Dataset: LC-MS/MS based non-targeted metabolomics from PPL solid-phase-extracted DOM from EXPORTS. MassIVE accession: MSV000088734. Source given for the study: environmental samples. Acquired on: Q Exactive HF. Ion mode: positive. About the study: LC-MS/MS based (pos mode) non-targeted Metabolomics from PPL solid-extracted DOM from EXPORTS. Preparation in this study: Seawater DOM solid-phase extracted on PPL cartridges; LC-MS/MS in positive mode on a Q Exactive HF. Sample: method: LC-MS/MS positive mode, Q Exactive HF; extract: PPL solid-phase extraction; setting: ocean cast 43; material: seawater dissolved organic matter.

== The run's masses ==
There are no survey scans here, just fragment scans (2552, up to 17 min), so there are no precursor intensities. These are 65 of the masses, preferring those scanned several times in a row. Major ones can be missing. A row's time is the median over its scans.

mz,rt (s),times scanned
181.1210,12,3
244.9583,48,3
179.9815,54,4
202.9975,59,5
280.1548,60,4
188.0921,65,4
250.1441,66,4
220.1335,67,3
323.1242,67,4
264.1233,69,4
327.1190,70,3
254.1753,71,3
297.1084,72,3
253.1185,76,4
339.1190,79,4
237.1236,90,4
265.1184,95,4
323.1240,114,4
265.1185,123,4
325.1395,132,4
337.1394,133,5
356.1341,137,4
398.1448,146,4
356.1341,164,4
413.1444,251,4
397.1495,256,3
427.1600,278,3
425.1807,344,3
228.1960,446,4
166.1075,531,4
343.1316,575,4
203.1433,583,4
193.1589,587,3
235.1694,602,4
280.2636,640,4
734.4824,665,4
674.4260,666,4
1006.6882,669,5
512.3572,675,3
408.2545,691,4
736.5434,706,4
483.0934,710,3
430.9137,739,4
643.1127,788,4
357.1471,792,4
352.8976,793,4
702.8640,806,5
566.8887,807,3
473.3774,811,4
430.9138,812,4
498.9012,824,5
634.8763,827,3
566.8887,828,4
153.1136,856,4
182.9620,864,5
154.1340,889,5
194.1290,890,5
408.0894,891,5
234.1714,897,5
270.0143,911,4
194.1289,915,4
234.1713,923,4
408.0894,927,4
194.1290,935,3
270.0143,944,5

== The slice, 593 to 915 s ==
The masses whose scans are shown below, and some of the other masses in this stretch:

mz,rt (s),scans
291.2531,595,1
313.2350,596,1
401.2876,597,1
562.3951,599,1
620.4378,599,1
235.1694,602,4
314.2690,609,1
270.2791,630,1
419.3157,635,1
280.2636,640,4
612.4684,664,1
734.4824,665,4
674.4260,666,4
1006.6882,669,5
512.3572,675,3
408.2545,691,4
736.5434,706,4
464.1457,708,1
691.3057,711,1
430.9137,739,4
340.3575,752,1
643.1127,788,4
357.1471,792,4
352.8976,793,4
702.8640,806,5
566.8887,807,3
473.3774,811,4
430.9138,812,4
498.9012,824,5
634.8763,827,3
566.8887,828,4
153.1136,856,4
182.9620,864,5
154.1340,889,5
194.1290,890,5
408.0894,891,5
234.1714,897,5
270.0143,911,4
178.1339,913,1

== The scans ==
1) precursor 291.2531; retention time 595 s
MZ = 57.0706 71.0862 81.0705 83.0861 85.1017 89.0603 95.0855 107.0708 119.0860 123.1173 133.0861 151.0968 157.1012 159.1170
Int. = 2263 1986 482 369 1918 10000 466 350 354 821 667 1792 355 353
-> [M+H]+ of C16H34O4; a weak lead is 2-[2-(2-decoxyethoxy)ethoxy]ethanol, CCCCCCCCCCOCCOCCOCCO or something close to it. Class: Organooxygen compounds.
Annotated peaks:
57.0706 C4H9+
71.0862 C5H11+
81.0705 C6H9+
85.1017 C6H13+
95.0855 C7H11+
123.1173 C9H15+
151.0968 C6H15O4+

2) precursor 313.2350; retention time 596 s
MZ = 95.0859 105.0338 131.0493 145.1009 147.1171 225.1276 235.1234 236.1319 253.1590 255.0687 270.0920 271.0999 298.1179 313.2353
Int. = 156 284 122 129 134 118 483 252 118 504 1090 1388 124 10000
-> Comes out with scan 1, and the two masses fit one molecule, C16H34O4, as [M+H]+ there and [M+Na]+ here. The ion is then C16H34NaO4+.

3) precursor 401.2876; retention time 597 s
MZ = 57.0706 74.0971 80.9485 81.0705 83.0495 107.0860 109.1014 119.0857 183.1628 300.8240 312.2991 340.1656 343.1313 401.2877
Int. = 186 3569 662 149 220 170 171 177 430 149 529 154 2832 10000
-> Ion formula C20H42NaO6+; adduct and structure open. Another ion of the same compound would help confirm this.

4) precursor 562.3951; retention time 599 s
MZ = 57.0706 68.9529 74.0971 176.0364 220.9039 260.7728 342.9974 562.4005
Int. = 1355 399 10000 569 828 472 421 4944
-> Ion formula C29H56NO9+; adduct and structure open. Class: Benzene and substituted derivatives. A better scan would help confirm this.
Annotated peaks:
57.0706 C4H9+
562.4005 C29H56NO9+ (precursor)

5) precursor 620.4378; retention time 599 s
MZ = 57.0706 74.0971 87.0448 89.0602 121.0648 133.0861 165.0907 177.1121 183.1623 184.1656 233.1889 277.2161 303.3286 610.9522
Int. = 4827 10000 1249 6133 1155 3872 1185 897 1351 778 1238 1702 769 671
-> Ion formula C32H62NO10+; adduct and structure open. A better scan would help confirm this.
Annotated peaks:
57.0706 C4H9+
87.0448 C4H7O2+
89.0602 C4H9O2+
121.0648 C8H9O+
133.0861 C6H13O3+
165.0907 C10H13O2+
177.1121 C8H17O4+

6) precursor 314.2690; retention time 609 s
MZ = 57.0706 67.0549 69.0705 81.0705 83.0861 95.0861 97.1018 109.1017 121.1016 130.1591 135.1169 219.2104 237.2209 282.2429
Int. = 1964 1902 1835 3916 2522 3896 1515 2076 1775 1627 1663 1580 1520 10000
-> Ion C18H36NO3+, likely [M+H]+ of C18H35NO3; structure open.
Annotated peaks:
57.0706 C4H9+
67.0549 C5H7+
69.0705 C5H9+
81.0705 C6H9+
83.0861 C6H11+
95.0861 C7H11+
97.1018 C7H13+
109.1017 C8H13+
121.1016 C9H13+
130.1591 C8H20N+
135.1169 C10H15+
282.2429 C17H32NO2+ loss of CH4O

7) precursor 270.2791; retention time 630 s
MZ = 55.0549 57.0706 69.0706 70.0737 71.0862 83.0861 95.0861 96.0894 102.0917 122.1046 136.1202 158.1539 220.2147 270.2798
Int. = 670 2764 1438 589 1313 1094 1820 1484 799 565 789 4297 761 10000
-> Ion formula probably C17H36NO+. This spectrum alone may not be enough to confirm it.
Annotated peaks:
55.0549 C4H7+
57.0706 C4H9+
69.0706 C5H9+
71.0862 C5H11+
83.0861 C6H11+
95.0861 C7H11+
102.0917 C5H12NO+
158.1539 C9H20NO+
270.2798 C17H36NO+ (precursor)

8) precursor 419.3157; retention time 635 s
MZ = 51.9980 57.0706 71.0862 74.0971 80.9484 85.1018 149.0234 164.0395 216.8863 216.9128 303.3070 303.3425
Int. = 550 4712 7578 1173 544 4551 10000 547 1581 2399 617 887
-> Ion C26H43O4+, likely [M+H]+ of C26H42O4; structure open. Class: Benzene and substituted derivatives.
Annotated peaks:
57.0706 C4H9+
71.0862 C5H11+
85.1018 C6H13+
149.0234 C8H5O3+

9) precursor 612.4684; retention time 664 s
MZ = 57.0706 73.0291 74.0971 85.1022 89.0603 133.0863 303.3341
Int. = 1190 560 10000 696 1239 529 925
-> Ion formula probably C31H66NO10+. This spectrum alone may not be enough to confirm it.
Annotated peaks:
57.0706 C4H9+
73.0291 C3H5O2+
85.1022 C6H13+
89.0603 C4H9O2+
133.0863 C6H13O3+

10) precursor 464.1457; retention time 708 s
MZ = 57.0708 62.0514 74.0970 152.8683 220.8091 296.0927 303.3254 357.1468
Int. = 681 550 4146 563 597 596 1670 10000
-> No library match. Ranked ion formulas (unconfirmed): C24H22N3O7+, score 0.51. If right, neutral C24H21N3O7, [M+H]+. Under C24H22N3O7+: fragments: 296.0927 C17H14NO4+, 74.0970 C4H12N+, 57.0708 C4H9+.

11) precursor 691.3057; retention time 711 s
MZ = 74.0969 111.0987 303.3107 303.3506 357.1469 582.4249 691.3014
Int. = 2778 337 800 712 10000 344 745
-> Formula only (level 4): ion C23H49F2N4O17+; adduct uncertain.
Annotated peaks:
74.0969 C4H12N+
357.1469 C16H22FN2O6+
691.3014 C23H49F2N4O17+ (precursor)

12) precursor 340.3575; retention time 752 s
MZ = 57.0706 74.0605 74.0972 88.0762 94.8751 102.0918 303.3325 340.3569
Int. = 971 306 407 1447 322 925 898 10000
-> Ion C22H46NO+, likely [M+H]+ of C22H45NO; structure open.
Annotated peaks:
57.0706 C4H9+
74.0605 C3H8NO+
74.0972 C4H12N+
88.0762 C4H10NO+
102.0918 C5H12NO+
340.3569 C22H46NO+ (precursor)
Structure candidates for C22H45NO [M+H]+, most likely first:
Docosanamide, CCCCCCCCCCCCCCCCCCCCCC(N)=O, p=10%
4-octadecylmorpholine, CCCCCCCCCCCCCCCCCCN1CCOCC1, p=7%
none of these, p=83%

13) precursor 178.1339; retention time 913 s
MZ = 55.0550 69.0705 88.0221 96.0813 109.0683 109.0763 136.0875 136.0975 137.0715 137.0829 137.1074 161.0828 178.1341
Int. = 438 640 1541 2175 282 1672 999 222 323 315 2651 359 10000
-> Ion formula C10H16N3+; adduct and structure open.
Annotated peaks:
55.0550 C4H7+
69.0705 C5H9+
96.0813 C6H10N+ loss of C4H6N2
109.0763 C6H9N2+ loss of C4H7N
136.0875 C7H10N3+ loss of C3H6
137.1074 C8H13N2+ loss of C2H3N
178.1341 C10H16N3+ (precursor)

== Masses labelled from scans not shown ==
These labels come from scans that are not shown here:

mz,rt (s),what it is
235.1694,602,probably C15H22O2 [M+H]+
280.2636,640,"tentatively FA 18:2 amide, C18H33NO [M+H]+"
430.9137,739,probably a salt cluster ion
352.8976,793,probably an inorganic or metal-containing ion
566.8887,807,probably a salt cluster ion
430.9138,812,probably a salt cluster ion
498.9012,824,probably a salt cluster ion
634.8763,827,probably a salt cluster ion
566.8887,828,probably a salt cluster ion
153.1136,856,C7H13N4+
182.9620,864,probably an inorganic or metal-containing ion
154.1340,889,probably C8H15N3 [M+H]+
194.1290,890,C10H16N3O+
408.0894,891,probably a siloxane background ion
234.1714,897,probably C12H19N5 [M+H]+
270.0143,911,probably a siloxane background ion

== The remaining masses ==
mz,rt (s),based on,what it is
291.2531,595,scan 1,"tentatively 2-[2-(2-decoxyethoxy)ethoxy]ethanol or an isomer, C16H34O4 [M+H]+, usually a lab contaminant"
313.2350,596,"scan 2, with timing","probably [M+Na]+ of the molecule that gives 291.2531 (tentatively 2-[2-(2-decoxyethoxy)ethoxy]ethanol or an isomer), usually a lab contaminant"
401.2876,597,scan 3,probably C20H42NaO6+
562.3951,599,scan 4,probably C29H56NO9+
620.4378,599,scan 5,probably C32H62NO10+
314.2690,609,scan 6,probably C18H35NO3 [M+H]+
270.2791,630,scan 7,tentatively C17H36NO+
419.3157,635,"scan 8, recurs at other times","probably C26H42O4 [M+H]+ (perhaps background, or a peak's tail)"
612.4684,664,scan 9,tentatively C31H66NO10+
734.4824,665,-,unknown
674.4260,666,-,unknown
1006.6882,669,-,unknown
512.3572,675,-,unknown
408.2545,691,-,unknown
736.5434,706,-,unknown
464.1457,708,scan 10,unknown
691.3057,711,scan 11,C23H49F2N4O17+
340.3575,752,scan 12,probably C22H45NO [M+H]+
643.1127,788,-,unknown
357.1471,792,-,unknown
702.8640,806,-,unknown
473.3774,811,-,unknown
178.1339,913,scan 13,C10H16N3+

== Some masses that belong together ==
- At 595 s, 2 masses probably come from one molecule, tentatively 2-[2-(2-decoxyethoxy)ethoxy]ethanol or an isomer (C16H34O4), usually a lab contaminant: 291.2531 [M+H]+ and 313.2350 [M+Na]+.